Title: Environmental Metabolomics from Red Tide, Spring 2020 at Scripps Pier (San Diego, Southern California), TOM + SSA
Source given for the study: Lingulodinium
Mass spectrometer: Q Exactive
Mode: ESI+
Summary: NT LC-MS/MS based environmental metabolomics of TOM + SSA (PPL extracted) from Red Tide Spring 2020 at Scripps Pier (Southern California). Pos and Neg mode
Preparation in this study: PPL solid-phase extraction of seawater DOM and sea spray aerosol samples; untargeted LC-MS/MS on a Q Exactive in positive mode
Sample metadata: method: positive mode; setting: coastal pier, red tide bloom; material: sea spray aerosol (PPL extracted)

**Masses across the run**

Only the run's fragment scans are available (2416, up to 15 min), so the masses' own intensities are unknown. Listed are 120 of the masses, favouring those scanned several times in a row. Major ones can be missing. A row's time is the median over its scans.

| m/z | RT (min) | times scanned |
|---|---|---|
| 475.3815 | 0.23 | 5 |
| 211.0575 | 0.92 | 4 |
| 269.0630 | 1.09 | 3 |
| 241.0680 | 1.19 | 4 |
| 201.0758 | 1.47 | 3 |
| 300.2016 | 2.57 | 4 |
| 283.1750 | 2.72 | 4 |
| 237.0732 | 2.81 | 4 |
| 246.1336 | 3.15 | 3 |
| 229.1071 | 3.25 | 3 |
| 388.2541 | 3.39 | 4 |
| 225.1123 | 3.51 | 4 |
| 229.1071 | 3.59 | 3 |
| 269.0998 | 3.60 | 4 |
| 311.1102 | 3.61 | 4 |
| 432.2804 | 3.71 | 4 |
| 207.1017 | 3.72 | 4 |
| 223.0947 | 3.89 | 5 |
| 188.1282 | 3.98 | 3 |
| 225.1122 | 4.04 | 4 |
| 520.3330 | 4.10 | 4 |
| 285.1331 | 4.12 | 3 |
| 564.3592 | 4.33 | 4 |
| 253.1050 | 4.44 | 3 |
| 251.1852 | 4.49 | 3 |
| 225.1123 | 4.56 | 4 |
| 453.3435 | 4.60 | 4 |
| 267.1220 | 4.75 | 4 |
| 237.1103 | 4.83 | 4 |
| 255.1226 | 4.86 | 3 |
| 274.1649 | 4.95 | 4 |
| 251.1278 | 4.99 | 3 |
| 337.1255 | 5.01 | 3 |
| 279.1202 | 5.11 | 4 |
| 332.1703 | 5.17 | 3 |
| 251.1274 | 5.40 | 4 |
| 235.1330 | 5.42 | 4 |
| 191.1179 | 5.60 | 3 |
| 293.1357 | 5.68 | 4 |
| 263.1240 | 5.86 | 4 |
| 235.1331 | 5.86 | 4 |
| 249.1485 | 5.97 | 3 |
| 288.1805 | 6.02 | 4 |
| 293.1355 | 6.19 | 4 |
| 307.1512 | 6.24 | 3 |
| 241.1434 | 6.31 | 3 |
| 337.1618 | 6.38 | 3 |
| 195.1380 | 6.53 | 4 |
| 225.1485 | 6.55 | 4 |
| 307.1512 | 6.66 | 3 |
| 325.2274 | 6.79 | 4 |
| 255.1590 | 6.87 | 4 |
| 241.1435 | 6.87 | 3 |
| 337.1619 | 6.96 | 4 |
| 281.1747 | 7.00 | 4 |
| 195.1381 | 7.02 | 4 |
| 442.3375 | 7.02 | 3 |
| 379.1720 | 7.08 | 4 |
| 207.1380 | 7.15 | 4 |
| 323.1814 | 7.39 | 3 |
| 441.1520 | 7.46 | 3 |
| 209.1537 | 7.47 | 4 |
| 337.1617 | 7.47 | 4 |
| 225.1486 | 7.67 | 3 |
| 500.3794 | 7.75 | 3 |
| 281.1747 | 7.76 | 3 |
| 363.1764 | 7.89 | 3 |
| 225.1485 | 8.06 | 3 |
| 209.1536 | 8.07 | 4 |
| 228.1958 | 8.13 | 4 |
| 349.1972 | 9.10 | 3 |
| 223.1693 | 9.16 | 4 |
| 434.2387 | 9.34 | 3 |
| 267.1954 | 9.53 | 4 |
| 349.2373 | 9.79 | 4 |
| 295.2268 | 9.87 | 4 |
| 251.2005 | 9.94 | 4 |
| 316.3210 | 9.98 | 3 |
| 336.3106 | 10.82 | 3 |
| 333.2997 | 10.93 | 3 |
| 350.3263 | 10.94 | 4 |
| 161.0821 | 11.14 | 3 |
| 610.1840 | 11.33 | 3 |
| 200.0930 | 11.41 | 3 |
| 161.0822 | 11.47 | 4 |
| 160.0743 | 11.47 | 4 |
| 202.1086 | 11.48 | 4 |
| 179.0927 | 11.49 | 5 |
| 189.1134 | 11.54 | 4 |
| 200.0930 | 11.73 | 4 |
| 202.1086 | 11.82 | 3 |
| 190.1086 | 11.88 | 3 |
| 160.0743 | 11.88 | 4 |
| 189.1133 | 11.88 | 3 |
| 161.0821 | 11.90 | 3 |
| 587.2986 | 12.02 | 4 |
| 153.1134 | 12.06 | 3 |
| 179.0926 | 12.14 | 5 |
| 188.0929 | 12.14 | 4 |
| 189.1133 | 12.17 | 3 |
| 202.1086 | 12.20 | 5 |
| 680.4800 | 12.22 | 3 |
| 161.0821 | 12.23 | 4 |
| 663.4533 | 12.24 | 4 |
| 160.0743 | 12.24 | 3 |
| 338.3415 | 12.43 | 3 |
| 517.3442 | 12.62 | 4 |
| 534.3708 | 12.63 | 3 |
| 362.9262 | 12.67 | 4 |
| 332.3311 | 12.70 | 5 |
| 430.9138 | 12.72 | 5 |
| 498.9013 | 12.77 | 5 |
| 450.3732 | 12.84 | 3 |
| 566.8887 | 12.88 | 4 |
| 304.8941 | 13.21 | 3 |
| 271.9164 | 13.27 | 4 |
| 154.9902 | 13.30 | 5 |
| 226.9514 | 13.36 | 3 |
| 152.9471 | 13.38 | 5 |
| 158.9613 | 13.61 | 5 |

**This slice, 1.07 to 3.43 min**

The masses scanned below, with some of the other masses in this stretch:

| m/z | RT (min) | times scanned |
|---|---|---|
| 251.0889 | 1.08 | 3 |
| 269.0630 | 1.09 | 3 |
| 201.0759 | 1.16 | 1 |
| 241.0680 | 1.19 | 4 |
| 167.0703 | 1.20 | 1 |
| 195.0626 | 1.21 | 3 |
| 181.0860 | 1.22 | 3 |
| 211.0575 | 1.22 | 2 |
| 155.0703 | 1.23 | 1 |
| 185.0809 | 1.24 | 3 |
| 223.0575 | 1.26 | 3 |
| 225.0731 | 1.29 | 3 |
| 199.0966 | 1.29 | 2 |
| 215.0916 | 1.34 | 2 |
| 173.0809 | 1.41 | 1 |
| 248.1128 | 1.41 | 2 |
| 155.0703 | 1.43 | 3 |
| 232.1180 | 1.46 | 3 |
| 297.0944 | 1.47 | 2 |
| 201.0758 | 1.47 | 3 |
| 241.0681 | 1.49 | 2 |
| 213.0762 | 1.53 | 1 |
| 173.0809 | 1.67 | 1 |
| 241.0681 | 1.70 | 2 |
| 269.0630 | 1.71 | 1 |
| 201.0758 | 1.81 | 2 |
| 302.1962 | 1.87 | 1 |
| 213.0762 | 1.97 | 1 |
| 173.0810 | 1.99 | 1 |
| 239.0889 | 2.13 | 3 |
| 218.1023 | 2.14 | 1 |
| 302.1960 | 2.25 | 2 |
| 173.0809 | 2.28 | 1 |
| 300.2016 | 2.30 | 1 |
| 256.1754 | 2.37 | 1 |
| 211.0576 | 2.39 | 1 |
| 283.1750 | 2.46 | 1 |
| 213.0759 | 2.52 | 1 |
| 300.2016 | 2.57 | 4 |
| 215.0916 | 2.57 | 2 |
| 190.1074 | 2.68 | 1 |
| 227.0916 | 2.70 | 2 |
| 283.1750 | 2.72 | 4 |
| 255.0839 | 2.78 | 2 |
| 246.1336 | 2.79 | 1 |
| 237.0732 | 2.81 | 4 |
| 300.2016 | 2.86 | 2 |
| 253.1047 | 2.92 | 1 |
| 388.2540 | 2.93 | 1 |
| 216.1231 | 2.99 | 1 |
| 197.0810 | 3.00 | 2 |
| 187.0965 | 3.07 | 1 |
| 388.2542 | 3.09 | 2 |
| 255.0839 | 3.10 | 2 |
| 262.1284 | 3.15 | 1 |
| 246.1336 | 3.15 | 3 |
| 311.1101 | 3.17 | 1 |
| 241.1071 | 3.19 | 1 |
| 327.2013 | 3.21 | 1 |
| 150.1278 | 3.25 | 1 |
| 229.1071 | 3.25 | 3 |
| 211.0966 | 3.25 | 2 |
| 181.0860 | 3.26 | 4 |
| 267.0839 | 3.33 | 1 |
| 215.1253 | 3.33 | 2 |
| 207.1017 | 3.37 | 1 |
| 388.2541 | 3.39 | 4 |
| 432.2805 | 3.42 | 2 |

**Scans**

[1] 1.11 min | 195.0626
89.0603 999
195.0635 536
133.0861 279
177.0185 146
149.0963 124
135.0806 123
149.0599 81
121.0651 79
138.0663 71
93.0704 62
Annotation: Tentative composition C8H12NaO4+. The call may need more than this one scan. (p = 0.66).
Fragment ions:
- 195.0635 precursor
- 121.0651 C8H9O+
- 93.0704 C7H9+ (CH3NaO4 lost)
- 89.0603 C4H9O2+ (C4H3NaO2 lost)

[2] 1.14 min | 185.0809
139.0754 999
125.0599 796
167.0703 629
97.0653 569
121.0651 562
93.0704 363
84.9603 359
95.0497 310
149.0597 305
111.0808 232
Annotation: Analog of Hydroxyphenyllactic acid (O=C(O)C(O)Cc1ccc(O)cc1); mass difference +2.0157, +H2. Ion C9H13O4+, neutral C9H12O4. The scaffold is a hypothesis.
Fragment ions:
- 167.0703 C9H11O3+ (H2O lost)
- 149.0597 C9H9O2+ (2 H2O lost)
- 139.0754 C8H11O2+ (CH2O2 lost)
- 125.0599 C7H9O2+ (C2H4O2 lost)
- 121.0651 C8H9O+ (CH2O2 + H2O lost)
- 111.0808 C7H11O+ (C2H2O3 lost)
- 97.0653 C6H9O+ (C3H4O3 lost)
- 95.0497 C6H7O+ (C3H6O3 lost)
- 93.0704 C7H9+ (C2H4O4 lost)

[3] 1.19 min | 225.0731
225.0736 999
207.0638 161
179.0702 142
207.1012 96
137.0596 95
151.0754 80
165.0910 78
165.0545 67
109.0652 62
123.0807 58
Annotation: Tentative composition C9H14NaO5+. (p = 0.60).
Fragment ions:
- 225.0736 precursor
- 207.0638 C9H12NaO4+ (H2O lost)
- 165.0545 C9H9O3+
- 151.0754 C9H11O2+
- 137.0596 C8H9O2+
- 109.0652 C7H9O+ (C2H5NaO4 lost)

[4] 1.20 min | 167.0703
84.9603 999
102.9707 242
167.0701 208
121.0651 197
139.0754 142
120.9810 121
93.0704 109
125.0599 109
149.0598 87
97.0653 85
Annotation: Composition C9H11O3+; not identified further. Much of the strong signal is not assigned to this ion.

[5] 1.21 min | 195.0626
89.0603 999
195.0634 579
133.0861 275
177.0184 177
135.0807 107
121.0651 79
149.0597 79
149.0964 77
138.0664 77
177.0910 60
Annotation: Tentative composition C8H12NaO4+. The call may need more than this one scan. (p = 0.66).
Fragment ions:
- 195.0634 precursor
- 121.0651 C8H9O+
- 89.0603 C4H9O2+ (C4H3NaO2 lost)

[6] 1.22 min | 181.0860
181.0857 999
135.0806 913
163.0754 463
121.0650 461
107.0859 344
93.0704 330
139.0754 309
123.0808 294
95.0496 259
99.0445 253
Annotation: Composition C10H13O3+; not identified further. (p = 1.00).
Fragment ions:
- 181.0857 precursor
- 163.0754 C10H11O2+ (H2O lost)
- 139.0754 C8H11O2+ (C2H2O lost)
- 121.0650 C8H9O+ (C2H4O2 lost)
- 107.0859 C8H11+ (C2H2O3 lost)
- 99.0445 C5H7O2+ (C5H6O lost)
- 95.0496 C6H7O+ (C4H6O2 lost)
- 93.0704 C7H9+ (C3H4O3 lost)

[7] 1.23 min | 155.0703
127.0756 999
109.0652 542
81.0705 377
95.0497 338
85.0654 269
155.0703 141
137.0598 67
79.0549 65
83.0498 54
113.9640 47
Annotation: Composition C8H11O3+; not identified further. (p = 1.00).
Fragment ions:
- 155.0703 precursor
- 137.0598 C8H9O2+ (H2O lost)
- 127.0756 C7H11O2+ (CO lost)
- 109.0652 C7H9O+ (CH2O2 lost)
- 95.0497 C6H7O+ (C2H4O2 lost)
- 85.0654 C5H9O+ (C3H2O2 lost)
- 83.0498 C5H7O+ (C3H4O2 lost)
- 81.0705 C6H9+ (C2H2O3 lost)
- 79.0549 C6H7+ (C2H4O3 lost)

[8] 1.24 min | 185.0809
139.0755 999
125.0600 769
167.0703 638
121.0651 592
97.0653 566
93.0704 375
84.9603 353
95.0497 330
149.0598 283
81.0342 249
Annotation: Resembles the [M+H]+ spectrum of Hydroxyphenyllactic acid (O=C(O)C(O)Cc1ccc(O)cc1, m/z 183.0652); the precursor differs by +H2. Ion C9H13O4+, neutral C9H12O4. The scaffold is a hypothesis.
Fragment ions:
- 167.0703 C9H11O3+ (H2O lost)
- 149.0598 C9H9O2+ (2 H2O lost)
- 139.0755 C8H11O2+ (CH2O2 lost)
- 125.0600 C7H9O2+ (C2H4O2 lost)
- 121.0651 C8H9O+ (CH2O2 + H2O lost)
- 97.0653 C6H9O+ (C3H4O3 lost)
- 95.0497 C6H7O+ (C3H6O3 lost)
- 93.0704 C7H9+ (C2H4O4 lost)

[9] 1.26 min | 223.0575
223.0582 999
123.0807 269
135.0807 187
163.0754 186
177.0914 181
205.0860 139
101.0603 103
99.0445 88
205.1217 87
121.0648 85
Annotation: Likely formula C9H12O5 ([M+Na]+, ion C9H12NaO5+). (p = 0.82).
Fragment ions:
- 223.0582 precursor
- 121.0648 C8H9O+ (CH3NaO4 lost)
- 101.0603 C5H9O2+ (C4H3NaO3 lost)
- 99.0445 C5H7O2+ (C4H5NaO3 lost)

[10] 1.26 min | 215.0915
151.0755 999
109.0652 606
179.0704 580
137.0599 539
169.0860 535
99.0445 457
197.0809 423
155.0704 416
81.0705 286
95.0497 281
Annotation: Composition C10H15O5+; not identified further. (p = 1.00).
Fragment ions:
- 197.0809 C10H13O4+ (H2O lost)
- 179.0704 C10H11O3+ (2 H2O lost)
- 169.0860 C9H13O3+ (CH2O2 lost)
- 155.0704 C8H11O3+ (C2H4O2 lost)
- 151.0755 C9H11O2+ (CH2O2 + H2O lost)
- 137.0599 C8H9O2+ (C2H6O3 lost)
- 109.0652 C7H9O+ (C3H6O4 lost)
- 99.0445 C5H7O2+ (C5H8O3 lost)
- 95.0497 C6H7O+ (C4H8O4 lost)
- 81.0705 C6H9+ (C4H6O5 lost)

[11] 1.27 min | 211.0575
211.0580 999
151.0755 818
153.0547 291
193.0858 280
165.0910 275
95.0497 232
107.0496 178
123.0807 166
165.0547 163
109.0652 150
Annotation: By mass alone: 109.0652 C7H9O+, 95.0497 C6H7O+.

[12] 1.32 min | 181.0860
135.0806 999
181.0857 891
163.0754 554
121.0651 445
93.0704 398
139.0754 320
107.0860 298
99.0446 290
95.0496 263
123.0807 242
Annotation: Composition C10H13O3+; not identified further. (p = 1.00).
Fragment ions:
- 181.0857 precursor
- 163.0754 C10H11O2+ (H2O lost)
- 139.0754 C8H11O2+ (C2H2O lost)
- 121.0651 C8H9O+ (C2H4O2 lost)
- 107.0860 C8H11+ (C2H2O3 lost)
- 99.0446 C5H7O2+ (C5H6O lost)
- 95.0496 C6H7O+ (C4H6O2 lost)
- 93.0704 C7H9+ (C3H4O3 lost)

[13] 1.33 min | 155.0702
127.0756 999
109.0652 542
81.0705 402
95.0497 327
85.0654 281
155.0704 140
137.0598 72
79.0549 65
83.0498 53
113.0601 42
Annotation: Composition C8H11O3+; not identified further. (p = 1.00).
Fragment ions:
- 155.0704 precursor
- 137.0598 C8H9O2+ (H2O lost)
- 127.0756 C7H11O2+ (CO lost)
- 113.0601 C6H9O2+ (C2H2O lost)
- 109.0652 C7H9O+ (CH2O2 lost)
- 95.0497 C6H7O+ (C2H4O2 lost)
- 85.0654 C5H9O+ (C3H2O2 lost)
- 83.0498 C5H7O+ (C3H4O2 lost)
- 81.0705 C6H9+ (C2H2O3 lost)
- 79.0549 C6H7+ (C2H4O3 lost)

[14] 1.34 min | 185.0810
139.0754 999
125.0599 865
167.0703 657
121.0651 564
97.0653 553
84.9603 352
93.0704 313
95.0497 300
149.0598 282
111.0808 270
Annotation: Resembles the [M+H]+ spectrum of Hydroxyphenyllactic acid (O=C(O)C(O)Cc1ccc(O)cc1, m/z 183.0652); the precursor differs by +H2. So [M+H]+ of C9H12O4. Treat the relationship as a lead only.
Fragment ions:
- 167.0703 C9H11O3+ (H2O lost)
- 149.0598 C9H9O2+ (2 H2O lost)
- 139.0754 C8H11O2+ (CH2O2 lost)
- 125.0599 C7H9O2+ (C2H4O2 lost)
- 121.0651 C8H9O+ (CH2O2 + H2O lost)
- 111.0808 C7H11O+ (C2H2O3 lost)
- 97.0653 C6H9O+ (C3H4O3 lost)
- 95.0497 C6H7O+ (C3H6O3 lost)
- 93.0704 C7H9+ (C2H4O4 lost)

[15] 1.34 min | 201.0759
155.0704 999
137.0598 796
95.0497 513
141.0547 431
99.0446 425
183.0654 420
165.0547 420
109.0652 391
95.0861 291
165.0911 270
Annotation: Level 3: related to the [M+H]+ ion of Hydroxyphenyllactic acid, O=C(O)C(O)Cc1ccc(O)cc1, with +H2O (+18.0106 Da). Ion formula C9H13O5+. Likely change: water added: a hydrated form, or a less dehydrated ion of the same compound. The link is tentative.
Fragment ions:
- 183.0654 C9H11O4+ (H2O lost)
- 165.0547 C9H9O3+ (2 H2O lost)
- 155.0704 C8H11O3+ (CH2O2 lost)
- 141.0547 C7H9O3+ (C2H4O2 lost)
- 137.0598 C8H9O2+ (CH2O2 + H2O lost)
- 109.0652 C7H9O+ (C2H4O4 lost)
- 95.0861 C7H11+ (C2H2O5 lost)
- 95.0497 C6H7O+ (C3H6O4 lost)

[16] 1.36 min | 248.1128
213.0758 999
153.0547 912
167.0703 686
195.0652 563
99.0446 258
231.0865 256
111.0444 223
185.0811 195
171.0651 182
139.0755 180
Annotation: Likely formula C10H14O6 ([M+NH4]+, ion C10H18NO6+). (p = 0.99).
Fragment ions:
- 231.0865 C10H15O6+ (NH3 lost)
- 213.0758 C10H13O5+ (H2O + NH3 lost)
- 195.0652 C10H11O4+ (2 H2O + NH3 lost)
- 185.0811 C9H13O4+ (CH5NO2 lost)
- 171.0651 C8H11O4+ (C2H7NO2 lost)
- 167.0703 C9H11O3+
- 153.0547 C8H9O3+
- 139.0755 C8H11O2+ (C2H7NO4 lost)
- 111.0444 C6H7O2+ (C4H11NO4 lost)
- 99.0446 C5H7O2+ (C5H11NO4 lost)

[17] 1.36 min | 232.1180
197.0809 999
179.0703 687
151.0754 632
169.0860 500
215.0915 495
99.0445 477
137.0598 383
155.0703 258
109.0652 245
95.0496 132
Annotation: Likely formula C10H14O5 ([M+NH4]+, ion C10H18NO5+). (p = 0.99).
Fragment ions:
- 215.0915 C10H15O5+ (NH3 lost)
- 197.0809 C10H13O4+ (H2O + NH3 lost)
- 179.0703 C10H11O3+ (2 H2O + NH3 lost)
- 169.0860 C9H13O3+ (CH5NO2 lost)
- 155.0703 C8H11O3+ (C2H7NO2 lost)
- 151.0754 C9H11O2+
- 137.0598 C8H9O2+
- 109.0652 C7H9O+ (C3H9NO4 lost)
- 99.0445 C5H7O2+ (C5H11NO3 lost)
- 95.0496 C6H7O+ (C4H11NO4 lost)

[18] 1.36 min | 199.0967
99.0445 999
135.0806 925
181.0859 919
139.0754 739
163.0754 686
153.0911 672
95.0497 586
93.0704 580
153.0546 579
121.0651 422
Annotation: Likely formula C10H14O4 ([M+H]+, ion C10H15O4+). (p = 0.84).
Fragment ions:
- 181.0859 C10H13O3+ (H2O lost)
- 163.0754 C10H11O2+ (2 H2O lost)
- 153.0911 C9H13O2+ (CH2O2 lost)
- 153.0546 C8H9O3+ (C2H6O lost)
- 139.0754 C8H11O2+ (C2H4O2 lost)
- 121.0651 C8H9O+ (C2H6O3 lost)
- 99.0445 C5H7O2+ (C5H8O2 lost)
- 95.0497 C6H7O+ (C4H8O3 lost)
- 93.0704 C7H9+ (C3H6O4 lost)

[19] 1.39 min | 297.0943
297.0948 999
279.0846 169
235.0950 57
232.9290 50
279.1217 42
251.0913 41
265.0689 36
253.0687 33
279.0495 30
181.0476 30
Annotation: Likely formula C12H18O7 ([M+Na]+, ion C12H18NaO7+). (p = 0.94).
Fragment ions:
- 297.0948 precursor
- 279.0846 C12H16NaO6+ (H2O lost)
- 265.0689 C11H14NaO6+ (CH4O lost)
- 253.0687 C10H14NaO6+ (C2H4O lost)
- 235.0950 C11H16NaO4+ (CH2O3 lost)
- 181.0476 C7H10NaO4+ (C5H8O3 lost)

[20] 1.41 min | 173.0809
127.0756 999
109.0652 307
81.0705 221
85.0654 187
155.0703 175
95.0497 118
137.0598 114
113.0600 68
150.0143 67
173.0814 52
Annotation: Likely formula C8H12O4 ([M+H]+, ion C8H13O4+). (p = 0.85).
Fragment ions:
- 173.0814 precursor
- 155.0703 C8H11O3+ (H2O lost)
- 137.0598 C8H9O2+ (2 H2O lost)
- 127.0756 C7H11O2+ (CH2O2 lost)
- 113.0600 C6H9O2+ (C2H4O2 lost)
- 109.0652 C7H9O+ (CH2O2 + H2O lost)
- 95.0497 C6H7O+ (C2H6O3 lost)
- 85.0654 C5H9O+ (C3H4O3 lost)
- 81.0705 C6H9+ (C2H4O4 lost)

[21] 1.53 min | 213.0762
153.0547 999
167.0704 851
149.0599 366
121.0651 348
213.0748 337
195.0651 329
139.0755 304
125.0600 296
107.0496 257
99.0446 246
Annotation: Likely formula C10H12O5 ([M+H]+, ion C10H13O5+). (p = 0.80).
Fragment ions:
- 213.0748 precursor
- 195.0651 C10H11O4+ (H2O lost)
- 167.0704 C9H11O3+ (CH2O2 lost)
- 153.0547 C8H9O3+ (C2H4O2 lost)
- 149.0599 C9H9O2+ (CH2O2 + H2O lost)
- 139.0755 C8H11O2+ (C2H2O3 lost)
- 125.0600 C7H9O2+ (C3H4O3 lost)
- 121.0651 C8H9O+ (C2H4O4 lost)
- 107.0496 C7H7O+ (C3H6O4 lost)
- 99.0446 C5H7O2+ (C5H6O3 lost)

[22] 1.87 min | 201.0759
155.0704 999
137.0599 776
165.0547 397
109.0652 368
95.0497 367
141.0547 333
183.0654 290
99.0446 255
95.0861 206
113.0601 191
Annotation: Composition C9H13O5+; not identified further. (p = 0.98).
Fragment ions:
- 183.0654 C9H11O4+ (H2O lost)
- 165.0547 C9H9O3+ (2 H2O lost)
- 155.0704 C8H11O3+ (CH2O2 lost)
- 141.0547 C7H9O3+ (C2H4O2 lost)
- 137.0599 C8H9O2+ (CH2O2 + H2O lost)
- 113.0601 C6H9O2+ (C3H4O3 lost)
- 109.0652 C7H9O+ (C2H4O4 lost)
- 99.0446 C5H7O2+ (C4H6O3 lost)
- 95.0861 C7H11+ (C2H2O5 lost)
- 95.0497 C6H7O+ (C3H6O4 lost)

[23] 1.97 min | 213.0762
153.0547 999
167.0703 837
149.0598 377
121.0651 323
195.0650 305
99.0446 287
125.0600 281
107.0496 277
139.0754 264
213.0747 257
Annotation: Composition C10H13O5+; not identified further. (p = 1.00).
Fragment ions:
- 213.0747 precursor
- 195.0650 C10H11O4+ (H2O lost)
- 167.0703 C9H11O3+ (CH2O2 lost)
- 153.0547 C8H9O3+ (C2H4O2 lost)
- 149.0598 C9H9O2+ (CH2O2 + H2O lost)
- 139.0754 C8H11O2+ (C2H2O3 lost)
- 125.0600 C7H9O2+ (C3H4O3 lost)
- 121.0651 C8H9O+ (C2H4O4 lost)
- 107.0496 C7H7O+ (C3H6O4 lost)
- 99.0446 C5H7O2+ (C5H6O3 lost)

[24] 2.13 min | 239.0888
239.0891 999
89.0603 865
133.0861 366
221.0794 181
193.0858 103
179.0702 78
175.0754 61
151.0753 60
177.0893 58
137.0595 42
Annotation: Likely formula C10H16O5 ([M+Na]+, ion C10H16NaO5+). (p = 0.92).
Fragment ions:
- 239.0891 precursor
- 221.0794 C10H14NaO4+ (H2O lost)
- 179.0702 C10H11O3+
- 177.0893 C9H14NaO2+ (CH2O3 lost)
- 151.0753 C9H11O2+
- 137.0595 C8H9O2+
- 133.0861 C6H13O3+ (C4H3NaO2 lost)
- 89.0603 C4H9O2+ (C6H7NaO3 lost)

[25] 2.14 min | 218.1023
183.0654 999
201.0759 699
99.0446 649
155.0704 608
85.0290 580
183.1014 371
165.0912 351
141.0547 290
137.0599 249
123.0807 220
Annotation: Likely formula C9H12O5 ([M+NH4]+, ion C9H16NO5+). (p = 0.99).
Fragment ions:
- 201.0759 C9H13O5+ (NH3 lost)
- 183.0654 C9H11O4+ (H2O + NH3 lost)
- 155.0704 C8H11O3+ (CH5NO2 lost)
- 141.0547 C7H9O3+ (C2H7NO2 lost)
- 137.0599 C8H9O2+
- 99.0446 C5H7O2+ (C4H9NO3 lost)
- 85.0290 C4H5O2+ (C5H11NO3 lost)

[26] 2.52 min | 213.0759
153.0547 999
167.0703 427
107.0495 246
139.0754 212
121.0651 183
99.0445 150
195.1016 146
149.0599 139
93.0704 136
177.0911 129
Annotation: Composition C10H13O5+; not identified further. (p = 1.00).
Fragment ions:
- 167.0703 C9H11O3+ (CH2O2 lost)
- 153.0547 C8H9O3+ (C2H4O2 lost)
- 149.0599 C9H9O2+ (CH2O2 + H2O lost)
- 139.0754 C8H11O2+ (C2H2O3 lost)
- 121.0651 C8H9O+ (C2H4O4 lost)
- 107.0495 C7H7O+ (C3H6O4 lost)
- 99.0445 C5H7O2+ (C5H6O3 lost)
- 93.0704 C7H9+ (C3H4O5 lost)

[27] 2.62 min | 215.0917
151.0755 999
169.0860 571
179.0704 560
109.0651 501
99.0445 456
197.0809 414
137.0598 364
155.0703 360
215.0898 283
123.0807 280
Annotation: Likely formula C10H14O5 ([M+H]+, ion C10H15O5+). (p = 0.90).
Fragment ions:
- 215.0898 precursor
- 197.0809 C10H13O4+ (H2O lost)
- 179.0704 C10H11O3+ (2 H2O lost)
- 169.0860 C9H13O3+ (CH2O2 lost)
- 155.0703 C8H11O3+ (C2H4O2 lost)
- 151.0755 C9H11O2+ (CH2O2 + H2O lost)
- 137.0598 C8H9O2+ (C2H6O3 lost)
- 109.0651 C7H9O+ (C3H6O4 lost)
- 99.0445 C5H7O2+ (C5H8O3 lost)

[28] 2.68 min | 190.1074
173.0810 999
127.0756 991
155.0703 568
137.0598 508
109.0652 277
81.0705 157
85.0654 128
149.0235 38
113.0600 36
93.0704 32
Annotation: Composition C8H16NO4+; not identified further. (p = 1.00).
Fragment ions:
- 173.0810 C8H13O4+ (NH3 lost)
- 155.0703 C8H11O3+ (H2O + NH3 lost)
- 137.0598 C8H9O2+ (2 H2O + NH3 lost)
- 127.0756 C7H11O2+ (CH5NO2 lost)
- 109.0652 C7H9O+
- 85.0654 C5H9O+ (C3H7NO3 lost)
- 81.0705 C6H9+ (C2H7NO4 lost)

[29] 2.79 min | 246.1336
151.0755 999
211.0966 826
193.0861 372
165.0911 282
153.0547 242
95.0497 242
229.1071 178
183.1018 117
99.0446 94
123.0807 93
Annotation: Likely formula C11H16O5 ([M+NH4]+, ion C11H20NO5+). (p = 0.98).
Structure candidates for C11H16O5 [M+NH4]+, most likely first:
- 4,7,10-trioxoundecanoic acid, CC(=O)CCC(=O)CCC(=O)CCC(=O)O: 0.33
- something else: 0.67
Fragment ions:
- 229.1071 C11H17O5+ (NH3 lost)
- 211.0966 C11H15O4+ (H2O + NH3 lost)
- 193.0861 C11H13O3+ (2 H2O + NH3 lost)
- 183.1018 C10H15O3+ (CH5NO2 lost)
- 165.0911 C10H13O2+
- 153.0547 C8H9O3+
- 151.0755 C9H11O2+
- 99.0446 C5H7O2+ (C6H13NO3 lost)
- 95.0497 C6H7O+ (C5H13NO4 lost)

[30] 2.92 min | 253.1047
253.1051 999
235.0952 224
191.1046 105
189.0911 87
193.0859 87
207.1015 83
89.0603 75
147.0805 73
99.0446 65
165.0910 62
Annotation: Likely formula C11H18O5 ([M+Na]+, ion C11H18NaO5+). (p = 0.98).
Fragment ions:
- 253.1051 precursor
- 235.0952 C11H16NaO4+ (H2O lost)
- 193.0859 C11H13O3+
- 191.1046 C10H16NaO2+ (CH2O3 lost)
- 165.0910 C10H13O2+
- 147.0805 C10H11O+
- 99.0446 C5H7O2+ (C6H11NaO3 lost)
- 89.0603 C4H9O2+ (C7H9NaO3 lost)

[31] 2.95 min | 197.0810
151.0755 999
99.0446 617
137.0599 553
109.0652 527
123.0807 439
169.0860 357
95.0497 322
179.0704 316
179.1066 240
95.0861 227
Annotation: Composition C10H13O4+; not identified further. (p = 1.00).
Fragment ions:
- 179.0704 C10H11O3+ (H2O lost)
- 169.0860 C9H13O3+ (CO lost)
- 151.0755 C9H11O2+ (CH2O2 lost)
- 137.0599 C8H9O2+ (C2H4O2 lost)
- 109.0652 C7H9O+ (C3H4O3 lost)
- 99.0446 C5H7O2+ (C5H6O2 lost)
- 95.0861 C7H11+ (C3H2O4 lost)
- 95.0497 C6H7O+ (C4H6O3 lost)

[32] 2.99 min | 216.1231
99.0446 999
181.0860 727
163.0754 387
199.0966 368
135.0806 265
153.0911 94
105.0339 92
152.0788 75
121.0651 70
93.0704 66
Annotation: Composition C10H18NO4+; not identified further. (p = 1.00).
Fragment ions:
- 199.0966 C10H15O4+ (NH3 lost)
- 181.0860 C10H13O3+ (H2O + NH3 lost)
- 163.0754 C10H11O2+ (2 H2O + NH3 lost)
- 153.0911 C9H13O2+ (CH5NO2 lost)
- 121.0651 C8H9O+
- 105.0339 C7H5O+
- 99.0446 C5H7O2+ (C5H11NO2 lost)
- 93.0704 C7H9+ (C3H9NO4 lost)

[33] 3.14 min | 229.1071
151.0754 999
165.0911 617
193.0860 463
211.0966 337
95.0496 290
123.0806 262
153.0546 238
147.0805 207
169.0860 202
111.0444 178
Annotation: Composition C11H17O5+; not identified further. (p = 1.00).
Fragment ions:
- 211.0966 C11H15O4+ (H2O lost)
- 193.0860 C11H13O3+ (2 H2O lost)
- 169.0860 C9H13O3+ (C2H4O2 lost)
- 165.0911 C10H13O2+ (CH2O2 + H2O lost)
- 153.0546 C8H9O3+ (C3H8O2 lost)
- 151.0754 C9H11O2+ (C2H6O3 lost)
- 147.0805 C10H11O+
- 111.0444 C6H7O2+ (C5H10O3 lost)
- 95.0496 C6H7O+ (C5H10O4 lost)

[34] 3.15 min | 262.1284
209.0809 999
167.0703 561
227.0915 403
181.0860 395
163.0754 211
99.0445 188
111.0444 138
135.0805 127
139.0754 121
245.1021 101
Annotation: Likely formula C11H16O6 ([M+NH4]+, ion C11H20NO6+). (p = 0.99).
Fragment ions:
- 245.1021 C11H17O6+ (NH3 lost)
- 227.0915 C11H15O5+ (H2O + NH3 lost)
- 209.0809 C11H13O4+ (2 H2O + NH3 lost)
- 181.0860 C10H13O3+
- 167.0703 C9H11O3+
- 163.0754 C10H11O2+
- 139.0754 C8H11O2+ (C3H9NO4 lost)
- 111.0444 C6H7O2+ (C5H13NO4 lost)
- 99.0445 C5H7O2+ (C6H13NO4 lost)

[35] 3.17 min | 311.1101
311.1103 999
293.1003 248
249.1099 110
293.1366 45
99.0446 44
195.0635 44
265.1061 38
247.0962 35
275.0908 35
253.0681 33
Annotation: Tentative composition C13H20NaO7+. (p = 0.61).
Fragment ions:
- 311.1103 precursor
- 293.1003 C13H18NaO6+ (H2O lost)
- 265.1061 C12H18NaO5+ (CH2O2 lost)
- 253.0681 C10H14NaO6+ (C3H6O lost)
- 249.1099 C12H18NaO4+ (CH2O3 lost)
- 195.0635 C8H12NaO4+ (C5H8O3 lost)
- 99.0446 C5H7O2+

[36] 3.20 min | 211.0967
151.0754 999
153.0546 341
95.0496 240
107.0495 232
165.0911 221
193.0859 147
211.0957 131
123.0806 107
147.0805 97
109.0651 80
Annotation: Composition C11H15O4+; not identified further. (p = 1.00).
Fragment ions:
- 211.0957 precursor
- 193.0859 C11H13O3+ (H2O lost)
- 165.0911 C10H13O2+ (CH2O2 lost)
- 153.0546 C8H9O3+ (C3H6O lost)
- 151.0754 C9H11O2+ (C2H4O2 lost)
- 147.0805 C10H11O+ (CH2O2 + H2O lost)
- 109.0651 C7H9O+ (C4H6O3 lost)
- 107.0495 C7H7O+ (C4H8O3 lost)
- 95.0496 C6H7O+ (C5H8O3 lost)

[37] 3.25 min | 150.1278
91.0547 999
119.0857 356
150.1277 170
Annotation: Composition C10H16N+; not identified further. (p = 1.00). Class: Benzene and substituted derivatives.
Fragment ions:
- 150.1277 precursor
- 119.0857 C9H11+ (CH5N lost)
- 91.0547 C7H7+ (C3H9N lost)

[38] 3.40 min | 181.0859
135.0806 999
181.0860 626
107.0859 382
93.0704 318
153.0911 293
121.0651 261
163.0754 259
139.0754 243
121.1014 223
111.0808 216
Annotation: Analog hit: 3,4-dihydroxyphenylglycol | OCC(O)c1ccc(O)c(O)c1 | [M+H-H2O]+ | delta +28.0313 | +C2H4. Ion formula C10H13O3+. Treat the relationship as a lead only.
Fragment ions:
- 181.0860 precursor
- 163.0754 C10H11O2+ (H2O lost)
- 153.0911 C9H13O2+ (CO lost)
- 139.0754 C8H11O2+ (C2H2O lost)
- 121.0651 C8H9O+ (C2H4O2 lost)
- 111.0808 C7H11O+ (C3H2O2 lost)
- 107.0859 C8H11+ (C2H2O3 lost)
- 93.0704 C7H9+ (C3H4O3 lost)

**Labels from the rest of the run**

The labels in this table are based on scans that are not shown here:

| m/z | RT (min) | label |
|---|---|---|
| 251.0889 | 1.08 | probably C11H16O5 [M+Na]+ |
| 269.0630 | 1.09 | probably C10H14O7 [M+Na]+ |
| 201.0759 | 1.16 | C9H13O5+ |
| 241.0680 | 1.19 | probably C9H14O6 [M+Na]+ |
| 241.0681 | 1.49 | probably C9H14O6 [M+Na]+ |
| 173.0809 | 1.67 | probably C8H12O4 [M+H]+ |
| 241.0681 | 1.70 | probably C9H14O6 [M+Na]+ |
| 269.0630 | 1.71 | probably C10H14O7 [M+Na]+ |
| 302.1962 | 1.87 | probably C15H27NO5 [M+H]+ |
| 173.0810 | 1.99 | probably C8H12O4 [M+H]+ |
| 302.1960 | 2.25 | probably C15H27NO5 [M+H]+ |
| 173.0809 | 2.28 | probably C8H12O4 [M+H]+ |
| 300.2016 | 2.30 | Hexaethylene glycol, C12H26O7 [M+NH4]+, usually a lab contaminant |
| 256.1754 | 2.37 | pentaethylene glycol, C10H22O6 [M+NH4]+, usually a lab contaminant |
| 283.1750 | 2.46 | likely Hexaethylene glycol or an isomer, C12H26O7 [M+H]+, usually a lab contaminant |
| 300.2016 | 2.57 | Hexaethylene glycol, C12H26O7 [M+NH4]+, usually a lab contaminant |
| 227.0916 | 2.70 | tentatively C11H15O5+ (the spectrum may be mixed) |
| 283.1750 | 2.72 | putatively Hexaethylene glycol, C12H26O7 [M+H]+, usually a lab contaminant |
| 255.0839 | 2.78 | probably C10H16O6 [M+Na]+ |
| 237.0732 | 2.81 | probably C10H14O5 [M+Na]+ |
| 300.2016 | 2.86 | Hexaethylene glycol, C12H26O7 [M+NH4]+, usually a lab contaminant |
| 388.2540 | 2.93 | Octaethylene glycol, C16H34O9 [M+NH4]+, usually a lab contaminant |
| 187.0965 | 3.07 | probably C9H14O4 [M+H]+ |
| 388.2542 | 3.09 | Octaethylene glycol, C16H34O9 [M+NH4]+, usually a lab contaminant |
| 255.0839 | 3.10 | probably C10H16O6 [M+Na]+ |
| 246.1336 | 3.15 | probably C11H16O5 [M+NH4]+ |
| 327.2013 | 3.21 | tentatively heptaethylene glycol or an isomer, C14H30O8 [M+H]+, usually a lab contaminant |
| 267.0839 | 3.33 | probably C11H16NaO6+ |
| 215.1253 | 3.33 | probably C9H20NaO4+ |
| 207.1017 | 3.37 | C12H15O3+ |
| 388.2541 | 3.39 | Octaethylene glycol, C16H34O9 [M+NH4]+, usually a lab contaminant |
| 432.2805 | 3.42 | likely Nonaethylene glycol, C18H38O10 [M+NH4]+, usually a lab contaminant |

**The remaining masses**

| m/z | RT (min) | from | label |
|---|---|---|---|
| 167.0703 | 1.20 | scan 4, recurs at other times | probably C9H11O3+ (the spectrum may be mixed) (perhaps background, or a peak's tail) |
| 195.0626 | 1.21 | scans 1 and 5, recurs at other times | tentatively C8H12NaO4+ (perhaps background, or a peak's tail) |
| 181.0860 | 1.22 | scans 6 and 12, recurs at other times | C10H13O3+ (perhaps background, or a peak's tail) |
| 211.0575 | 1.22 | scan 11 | unknown |
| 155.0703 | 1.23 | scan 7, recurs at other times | C8H11O3+ (perhaps background, or a peak's tail) |
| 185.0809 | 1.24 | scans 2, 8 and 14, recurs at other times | probably C9H12O4 [M+H]+ (perhaps background, or a peak's tail) |
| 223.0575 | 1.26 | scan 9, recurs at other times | probably C9H12O5 [M+Na]+ (perhaps background, or a peak's tail) |
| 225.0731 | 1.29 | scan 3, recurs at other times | tentatively C9H14NaO5+ (perhaps background, or a peak's tail) |
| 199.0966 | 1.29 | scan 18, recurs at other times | probably C10H14O4 [M+H]+ (perhaps background, or a peak's tail) |
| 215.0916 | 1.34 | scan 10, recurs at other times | C10H15O5+ (perhaps background, or a peak's tail) |
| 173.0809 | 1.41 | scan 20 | probably C8H12O4 [M+H]+ |
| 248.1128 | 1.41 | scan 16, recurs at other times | probably C10H14O6 [M+NH4]+ (perhaps background, or a peak's tail) |
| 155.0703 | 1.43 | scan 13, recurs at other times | C8H11O3+ (perhaps background, or a peak's tail) |
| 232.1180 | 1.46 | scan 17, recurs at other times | probably C10H14O5 [M+NH4]+ (perhaps background, or a peak's tail) |
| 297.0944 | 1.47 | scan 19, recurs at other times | probably C12H18O7 [M+Na]+ (perhaps background, or a peak's tail) |
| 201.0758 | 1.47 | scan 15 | C9H13O5+ |
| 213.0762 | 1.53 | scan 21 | probably C10H12O5 [M+H]+ |
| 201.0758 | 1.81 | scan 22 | C9H13O5+ |
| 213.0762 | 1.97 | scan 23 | C10H13O5+ |
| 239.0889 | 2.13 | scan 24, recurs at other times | probably C10H16O5 [M+Na]+ (perhaps background, or a peak's tail) |
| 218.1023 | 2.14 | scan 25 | probably C9H12O5 [M+NH4]+ |
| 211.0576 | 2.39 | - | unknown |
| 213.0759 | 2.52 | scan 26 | C10H13O5+ |
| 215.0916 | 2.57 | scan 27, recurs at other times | probably C10H14O5 [M+H]+ (perhaps background, or a peak's tail) |
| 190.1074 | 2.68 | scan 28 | C8H16NO4+ |
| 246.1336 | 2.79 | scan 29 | probably C11H16O5 [M+NH4]+ |
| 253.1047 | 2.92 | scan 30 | probably C11H18O5 [M+Na]+ |
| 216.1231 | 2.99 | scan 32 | C10H18NO4+ |
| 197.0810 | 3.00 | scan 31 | C10H13O4+ |
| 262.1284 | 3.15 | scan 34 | probably C11H16O6 [M+NH4]+ |
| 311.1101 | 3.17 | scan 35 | tentatively C13H20NaO7+ |
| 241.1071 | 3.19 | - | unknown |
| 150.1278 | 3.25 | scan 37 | C10H16N+ |
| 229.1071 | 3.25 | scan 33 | C11H17O5+ |
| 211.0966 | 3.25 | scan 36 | C11H15O4+ |
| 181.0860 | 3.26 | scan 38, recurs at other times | C10H13O3+ (perhaps background, or a peak's tail) |